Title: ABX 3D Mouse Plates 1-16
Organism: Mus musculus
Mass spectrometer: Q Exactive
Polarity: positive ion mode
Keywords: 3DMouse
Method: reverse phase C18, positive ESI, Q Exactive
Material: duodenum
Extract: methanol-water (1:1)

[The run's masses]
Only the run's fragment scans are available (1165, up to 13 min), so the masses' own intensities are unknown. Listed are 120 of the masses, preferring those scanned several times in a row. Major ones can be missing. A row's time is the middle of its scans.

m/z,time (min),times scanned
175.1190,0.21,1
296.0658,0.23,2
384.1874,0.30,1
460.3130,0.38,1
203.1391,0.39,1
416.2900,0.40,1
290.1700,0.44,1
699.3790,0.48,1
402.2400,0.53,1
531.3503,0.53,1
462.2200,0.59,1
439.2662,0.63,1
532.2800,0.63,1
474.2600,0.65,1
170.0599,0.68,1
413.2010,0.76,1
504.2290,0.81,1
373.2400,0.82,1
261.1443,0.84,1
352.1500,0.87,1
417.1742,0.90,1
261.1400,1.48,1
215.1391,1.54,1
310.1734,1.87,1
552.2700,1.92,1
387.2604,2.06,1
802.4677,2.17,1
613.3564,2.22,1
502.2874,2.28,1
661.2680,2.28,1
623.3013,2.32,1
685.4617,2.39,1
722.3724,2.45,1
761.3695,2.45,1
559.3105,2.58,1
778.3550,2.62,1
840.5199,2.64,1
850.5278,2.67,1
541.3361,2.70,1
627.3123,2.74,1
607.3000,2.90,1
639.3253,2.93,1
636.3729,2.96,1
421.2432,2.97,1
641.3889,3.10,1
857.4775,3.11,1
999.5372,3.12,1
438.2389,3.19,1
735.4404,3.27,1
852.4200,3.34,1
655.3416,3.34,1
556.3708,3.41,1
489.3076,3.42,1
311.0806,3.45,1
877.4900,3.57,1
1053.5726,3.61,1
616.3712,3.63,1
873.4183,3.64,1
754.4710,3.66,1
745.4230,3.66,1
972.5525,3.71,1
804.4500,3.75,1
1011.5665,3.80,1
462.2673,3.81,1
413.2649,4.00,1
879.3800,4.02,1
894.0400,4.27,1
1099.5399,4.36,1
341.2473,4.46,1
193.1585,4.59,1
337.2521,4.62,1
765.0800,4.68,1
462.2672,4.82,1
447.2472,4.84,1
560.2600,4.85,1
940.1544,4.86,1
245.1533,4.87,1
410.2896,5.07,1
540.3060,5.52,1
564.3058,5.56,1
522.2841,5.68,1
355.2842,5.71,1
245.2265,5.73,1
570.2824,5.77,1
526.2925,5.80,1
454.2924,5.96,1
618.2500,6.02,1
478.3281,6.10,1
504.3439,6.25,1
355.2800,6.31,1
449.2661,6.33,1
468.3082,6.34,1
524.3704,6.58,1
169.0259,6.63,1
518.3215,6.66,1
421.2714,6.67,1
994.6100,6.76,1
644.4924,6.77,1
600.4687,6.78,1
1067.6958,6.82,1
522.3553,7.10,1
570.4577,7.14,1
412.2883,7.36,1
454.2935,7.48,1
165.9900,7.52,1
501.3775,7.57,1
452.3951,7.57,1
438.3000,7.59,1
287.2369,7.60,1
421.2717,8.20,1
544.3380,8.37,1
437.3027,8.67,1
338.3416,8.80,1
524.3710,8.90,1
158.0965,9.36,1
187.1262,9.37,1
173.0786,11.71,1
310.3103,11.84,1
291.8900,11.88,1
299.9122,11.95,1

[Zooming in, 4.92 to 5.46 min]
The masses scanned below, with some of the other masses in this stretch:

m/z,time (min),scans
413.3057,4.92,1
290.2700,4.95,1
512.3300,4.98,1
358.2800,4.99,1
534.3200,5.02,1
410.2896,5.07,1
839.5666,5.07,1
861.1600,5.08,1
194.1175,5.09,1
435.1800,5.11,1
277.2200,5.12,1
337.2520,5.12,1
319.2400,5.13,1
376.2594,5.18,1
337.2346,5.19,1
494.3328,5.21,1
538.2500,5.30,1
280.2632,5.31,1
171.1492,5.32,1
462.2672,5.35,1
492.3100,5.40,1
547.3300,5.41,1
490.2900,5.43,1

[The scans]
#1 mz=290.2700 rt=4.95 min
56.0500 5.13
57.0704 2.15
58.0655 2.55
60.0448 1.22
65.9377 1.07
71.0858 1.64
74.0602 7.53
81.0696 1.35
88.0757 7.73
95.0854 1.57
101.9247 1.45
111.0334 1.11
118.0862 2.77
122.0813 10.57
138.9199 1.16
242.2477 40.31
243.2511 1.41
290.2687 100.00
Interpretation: Ion C16H36NO3+, likely [M+H]+ of C16H35NO3; structure open.
Peak assignments:
  56.0500 C3H6N+
  57.0704 C4H9+
  58.0655 C3H8N+
  71.0858 C5H11+
  74.0602 C3H8NO+
  88.0757 C4H10NO+
  118.0862 C5H12NO2+
  122.0813 C4H12NO3+
  242.2477 C15H32NO+ (CH4O2 lost)
  290.2687 C16H36NO3+ (precursor)
Ranked candidates for C16H35NO3 [M+H]+:
  0.49 N,N-bis(2-hydroxyethyl)dodecan-1-amine oxide, CCCCCCCCCCCC[N+]([O-])(CCO)CCO
  0.51 none of these

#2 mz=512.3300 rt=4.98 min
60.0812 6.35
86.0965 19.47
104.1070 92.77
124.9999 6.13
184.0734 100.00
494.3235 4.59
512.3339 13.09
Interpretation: Low-mass fragments fit 104.1070 C5H14NO+, 86.0965 C5H12N+, 60.0812 C3H10N+.

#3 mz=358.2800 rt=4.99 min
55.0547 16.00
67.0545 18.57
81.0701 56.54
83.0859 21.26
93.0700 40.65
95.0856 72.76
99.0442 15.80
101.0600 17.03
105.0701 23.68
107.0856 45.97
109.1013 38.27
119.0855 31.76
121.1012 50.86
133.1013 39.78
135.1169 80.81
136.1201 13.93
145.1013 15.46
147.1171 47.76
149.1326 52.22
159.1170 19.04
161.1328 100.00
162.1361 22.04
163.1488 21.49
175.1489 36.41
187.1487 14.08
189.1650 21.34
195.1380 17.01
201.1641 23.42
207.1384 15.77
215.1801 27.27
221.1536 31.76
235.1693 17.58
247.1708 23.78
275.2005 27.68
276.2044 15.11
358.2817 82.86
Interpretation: Low-mass fragments fit 149.1326 C11H17+, 147.1171 C11H15+, 145.1013 C11H13+, 135.1169 C10H15+, 133.1013 C10H13+, 121.1012 C9H13+, 119.0855 C9H11+, 109.1013 C8H13+, 107.0856 C8H11+, 105.0701 C8H9+, 101.0600 C5H9O2+, 99.0442 C5H7O2+, 95.0856 C7H11+, 93.0700 C7H9+, 83.0859 C6H11+, 81.0701 C6H9+, 67.0545 C5H7+, 55.0547 C4H7+.

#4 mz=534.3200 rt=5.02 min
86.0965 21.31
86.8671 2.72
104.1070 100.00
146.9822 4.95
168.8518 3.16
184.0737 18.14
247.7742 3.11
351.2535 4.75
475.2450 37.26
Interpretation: Likely the lipid PC 18:2 (C26H48NO8P, [M+H]+). A better scan would help confirm this.
Peak assignments:
  86.0965 C5H12N+
  104.1070 C5H14NO+
  184.0737 C5H15NO4P+
  351.2535 C21H35O4+
  475.2450 C23H40O8P+ (C3H9N lost)

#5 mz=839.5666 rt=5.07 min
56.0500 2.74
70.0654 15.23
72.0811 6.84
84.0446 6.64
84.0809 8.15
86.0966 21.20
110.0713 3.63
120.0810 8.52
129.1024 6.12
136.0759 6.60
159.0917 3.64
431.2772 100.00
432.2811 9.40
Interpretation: Low-mass fragments fit 136.0759 C8H10NO+, 120.0810 C8H10N+, 86.0966 C5H12N+, 84.0809 C5H10N+, 84.0446 C4H6NO+, 72.0811 C4H10N+, 70.0654 C4H8N+.

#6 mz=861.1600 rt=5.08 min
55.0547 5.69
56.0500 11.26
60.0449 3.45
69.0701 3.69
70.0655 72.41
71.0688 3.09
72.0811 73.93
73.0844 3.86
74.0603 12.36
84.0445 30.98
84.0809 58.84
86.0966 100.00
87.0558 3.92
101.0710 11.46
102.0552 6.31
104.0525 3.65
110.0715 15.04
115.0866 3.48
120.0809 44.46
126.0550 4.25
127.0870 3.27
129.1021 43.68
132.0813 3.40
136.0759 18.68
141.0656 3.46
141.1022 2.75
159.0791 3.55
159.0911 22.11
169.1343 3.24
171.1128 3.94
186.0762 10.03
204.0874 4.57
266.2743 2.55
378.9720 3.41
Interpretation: Low-mass fragments fit 159.0911 C10H11N2+, 136.0759 C8H10NO+, 120.0809 C8H10N+, 110.0715 C5H8N3+, 102.0552 C4H8NO2+, 101.0710 C4H9N2O+, 86.0966 C5H12N+, 84.0809 C5H10N+, 84.0445 C4H6NO+, 74.0603 C3H8NO+, 72.0811 C4H10N+, 70.0655 C4H8N+, 56.0500 C3H6N+, 55.0547 C4H7+.

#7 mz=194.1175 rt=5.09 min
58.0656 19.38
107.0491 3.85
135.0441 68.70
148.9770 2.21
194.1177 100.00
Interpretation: Tentatively (4-carboxyphenyl)methyl-trimethylazanium, C[N+](C)(C)Cc1ccc(C(=O)O)cc1 (C11H16NO2, [M]+).
Peak assignments:
  58.0656 C3H8N+
  107.0491 C7H7O+ (C4H9NO lost)
  135.0441 C8H7O2+ (C3H9N lost)
  194.1177 C11H16NO2+ (precursor)
Ranked candidates for C11H16NO2 [M]+:
  0.58 (4-carboxyphenyl)methyl-trimethylazanium, C[N+](C)(C)Cc1ccc(C(=O)O)cc1
  0.06 (3-carboxyphenyl)methyl-trimethylazanium, C[N+](C)(C)Cc1cccc(C(=O)O)c1
  0.36 none of these

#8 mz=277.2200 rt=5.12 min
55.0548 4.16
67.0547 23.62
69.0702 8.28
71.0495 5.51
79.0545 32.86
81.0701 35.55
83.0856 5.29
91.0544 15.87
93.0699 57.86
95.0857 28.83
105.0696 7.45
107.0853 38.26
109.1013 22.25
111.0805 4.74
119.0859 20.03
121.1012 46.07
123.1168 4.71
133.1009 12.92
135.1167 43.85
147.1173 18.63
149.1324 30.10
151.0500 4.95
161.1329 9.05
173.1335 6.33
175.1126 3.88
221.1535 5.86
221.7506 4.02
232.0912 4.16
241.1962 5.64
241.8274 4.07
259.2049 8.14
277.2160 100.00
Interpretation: Low-mass fragments fit 71.0495 C4H7O+, 69.0702 C5H9+, 67.0547 C5H7+, 55.0548 C4H7+. Candidate ion formulas, none certain: C15H33O2S+ 0.13.

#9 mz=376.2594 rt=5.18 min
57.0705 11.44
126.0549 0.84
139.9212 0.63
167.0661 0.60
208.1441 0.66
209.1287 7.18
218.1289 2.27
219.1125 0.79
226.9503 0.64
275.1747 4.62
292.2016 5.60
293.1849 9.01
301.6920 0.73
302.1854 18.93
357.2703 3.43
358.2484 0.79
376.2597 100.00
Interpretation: Likely CC(C)(C)C(=O)Nc1cc(NC(=O)C(C)(C)C)cc(NC(=O)C(C)(C)C)c1 (C21H33N3O3, [M+H]+). Class: Benzene and substituted derivatives.
Peak assignments:
  57.0705 C4H9+ from *C(C)(C)C
  126.0549 C6H8NO2+
  209.1287 C11H17N2O2+
  218.1289 C12H16N3O+
  219.1125 C12H15N2O2+
  275.1747 C16H23N2O2+ from *c1cc(NC(=O)C(C)(C)C)cc(NC(=O)C(C)(C)C)c1
  292.2016 C16H26N3O2+ from *Nc1cc(NC(=O)C(C)(C)C)cc(NC(=O)C(C)(C)C)c1
  293.1849 C16H25N2O3+ (C5H9N lost)
  302.1854 C17H24N3O2+ (C4H10O lost)
  358.2484 C21H32N3O2+ (H2O lost)
  376.2597 C21H34N3O3+ (precursor)
Ranked candidates for C21H33N3O3 [M+H]+:
  0.74 CC(C)(C)C(=O)Nc1cc(NC(=O)C(C)(C)C)cc(NC(=O)C(C)(C)C)c1
  0.26 none of these

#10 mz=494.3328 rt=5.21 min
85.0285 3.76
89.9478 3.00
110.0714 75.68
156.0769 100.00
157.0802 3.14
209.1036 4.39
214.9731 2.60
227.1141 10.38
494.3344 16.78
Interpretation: [M+H]+ of C25H43N5O5; a weak lead is CCCCCCCCCCCCCC(=O)NCC(=O)NC(C)C(=O)NC(Cc1cnc[nH]1)C(=O)O or something close to it. A better scan would help confirm this.
Peak assignments:
  110.0714 C5H8N3+
  156.0769 C6H10N3O2+
  209.1036 C9H13N4O2+
  227.1141 C9H15N4O3+
  494.3344 C25H44N5O5+ (precursor)

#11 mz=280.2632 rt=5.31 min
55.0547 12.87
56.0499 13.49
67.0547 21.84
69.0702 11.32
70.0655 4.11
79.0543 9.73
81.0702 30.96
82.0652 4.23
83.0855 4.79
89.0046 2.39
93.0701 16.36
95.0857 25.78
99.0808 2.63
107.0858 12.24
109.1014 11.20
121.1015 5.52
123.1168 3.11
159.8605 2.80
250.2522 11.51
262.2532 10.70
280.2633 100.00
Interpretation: A weak lead: SPB 18:2;O2, C18H35NO2, [M+H-H2O]+.
Peak assignments:
  55.0547 C4H7+
  56.0499 C3H6N+
  67.0547 C5H7+
  69.0702 C5H9+
  70.0655 C4H8N+
  79.0543 C6H7+
  81.0702 C6H9+
  82.0652 C5H8N+
  83.0855 C6H11+
  93.0701 C7H9+
  95.0857 C7H11+
  99.0808 C6H11O+
  107.0858 C8H11+
  109.1014 C8H13+
  121.1015 C9H13+
  123.1168 C9H15+
  250.2522 C17H32N+ (CH2O lost)
  262.2532 C18H32N+ (H2O lost)
  280.2633 C18H34NO+ (precursor)

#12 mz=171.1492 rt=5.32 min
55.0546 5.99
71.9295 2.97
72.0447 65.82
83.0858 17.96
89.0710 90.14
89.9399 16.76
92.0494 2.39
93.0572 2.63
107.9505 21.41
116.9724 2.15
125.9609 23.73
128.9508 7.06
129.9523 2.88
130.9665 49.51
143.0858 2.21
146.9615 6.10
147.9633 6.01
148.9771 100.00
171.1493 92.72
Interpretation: Best ion formula, uncertain: C9H19N2O+.

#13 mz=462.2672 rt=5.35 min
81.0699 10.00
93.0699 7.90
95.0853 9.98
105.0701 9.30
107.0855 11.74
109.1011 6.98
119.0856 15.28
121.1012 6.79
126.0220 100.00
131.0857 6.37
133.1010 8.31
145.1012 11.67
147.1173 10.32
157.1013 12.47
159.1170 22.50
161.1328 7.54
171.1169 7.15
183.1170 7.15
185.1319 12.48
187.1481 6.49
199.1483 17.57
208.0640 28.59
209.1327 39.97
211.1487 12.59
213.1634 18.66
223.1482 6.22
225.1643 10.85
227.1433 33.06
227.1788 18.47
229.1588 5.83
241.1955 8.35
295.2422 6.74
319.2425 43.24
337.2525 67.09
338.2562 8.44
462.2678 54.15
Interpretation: Best ion formula, uncertain: C26H40NO4S+.
Peak assignments:
  81.0699 C6H9+
  93.0699 C7H9+
  95.0853 C7H11+
  105.0701 C8H9+
  107.0855 C8H11+
  109.1011 C8H13+
  119.0856 C9H11+
  121.1012 C9H13+
  126.0220 C2H8NO3S+
  131.0857 C10H11+
  133.1010 C10H13+
  145.1012 C11H13+
  147.1173 C11H15+
  157.1013 C12H13+
  159.1170 C12H15+
  161.1328 C12H17+
  171.1169 C13H15+
  183.1170 C14H15+
  185.1319 C14H17+
  187.1481 C14H19+
  199.1483 C15H19+
  208.0640 C7H14NO4S+
  209.1327 C16H17+
  211.1487 C16H19+
  213.1634 C16H21+
  223.1482 C17H19+
  225.1643 C17H21+
  227.1433 C16H19O+
  227.1788 C17H23+
  229.1588 C16H21O+
  241.1955 C18H25+
  295.2422 C22H31+
  319.2425 C24H31+
  337.2525 C24H33O+
  462.2678 C26H40NO4S+ (precursor)

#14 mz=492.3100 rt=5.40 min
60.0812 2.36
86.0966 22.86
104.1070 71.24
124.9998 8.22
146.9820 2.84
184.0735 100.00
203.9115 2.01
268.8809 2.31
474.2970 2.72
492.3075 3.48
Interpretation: A weak lead: LPC 16:2, C24H46NO7P, [M+H]+.
Peak assignments:
  86.0966 C5H12N+
  104.1070 C5H14NO+
  124.9998 C2H6O4P+
  184.0735 C5H15NO4P+
  492.3075 C24H47NO7P+ (precursor)

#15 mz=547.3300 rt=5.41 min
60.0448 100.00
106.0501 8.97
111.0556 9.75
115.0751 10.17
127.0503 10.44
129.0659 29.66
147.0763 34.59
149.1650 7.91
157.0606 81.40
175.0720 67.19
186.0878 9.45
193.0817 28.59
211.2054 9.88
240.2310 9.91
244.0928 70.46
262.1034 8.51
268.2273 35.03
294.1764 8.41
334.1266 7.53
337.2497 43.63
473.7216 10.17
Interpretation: Low-mass fragments fit 157.0606 C6H9N2O3+, 147.0763 C5H11N2O3+, 129.0659 C5H9N2O2+, 127.0503 C5H7N2O2+, 115.0751 C6H11O2+, 111.0556 C5H7N2O+, 106.0501 C3H8NO3+, 60.0448 C2H6NO+.

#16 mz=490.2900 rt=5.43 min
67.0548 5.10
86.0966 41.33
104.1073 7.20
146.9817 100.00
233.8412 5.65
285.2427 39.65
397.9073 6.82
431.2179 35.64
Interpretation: A weak lead: LPC 14:0, C22H46NO7P, [M+Na]+.
Peak assignments:
  67.0548 C5H7+
  86.0966 C5H12N+
  104.1073 C5H14NO+
  146.9817 C2H5NaO4P+
  285.2427 C17H33O3+
  431.2179 C19H37NaO7P+ (C3H9N lost)

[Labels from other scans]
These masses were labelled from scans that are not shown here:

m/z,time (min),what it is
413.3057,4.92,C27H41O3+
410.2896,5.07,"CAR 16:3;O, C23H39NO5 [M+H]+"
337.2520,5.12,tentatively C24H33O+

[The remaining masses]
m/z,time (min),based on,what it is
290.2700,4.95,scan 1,probably C16H35NO3 [M+H]+
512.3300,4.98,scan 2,unknown
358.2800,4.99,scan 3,unknown
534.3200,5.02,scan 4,"likely PC 18:2, C26H48NO8P [M+H]+"
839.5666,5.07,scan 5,unknown
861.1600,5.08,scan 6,unknown
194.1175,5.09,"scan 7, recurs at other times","tentatively (4-carboxyphenyl)methyl-trimethylazanium, C11H16NO2 [M]+, usually a lab contaminant (perhaps background, or a peak's tail)"
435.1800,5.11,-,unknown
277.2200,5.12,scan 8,unknown
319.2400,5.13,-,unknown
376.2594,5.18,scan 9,"likely CC(C)(C)C(=O)Nc1cc(NC(=O)C(C)(C)C)cc(NC(=O)C(C)(C)C)c1, C21H33N3O3 [M+H]+, usually a lab contaminant"
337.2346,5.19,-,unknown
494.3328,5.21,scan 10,"tentatively CCCCCCCCCCCCCC(=O)NCC(=O)NC(C)C(=O)NC(Cc1cnc[nH]1)C(=O)O or an isomer, C25H43N5O5 [M+H]+"
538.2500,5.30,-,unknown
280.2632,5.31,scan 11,"tentatively SPB 18:2;O2, C18H35NO2 [M+H-H2O]+"
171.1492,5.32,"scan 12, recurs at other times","tentatively C9H19N2O+ (perhaps background, or a peak's tail)"
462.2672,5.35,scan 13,tentatively C26H40NO4S+
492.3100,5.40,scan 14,"tentatively LPC 16:2, C24H46NO7P [M+H]+"
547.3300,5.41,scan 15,unknown
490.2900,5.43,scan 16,"tentatively LPC 14:0, C22H46NO7P [M+Na]+"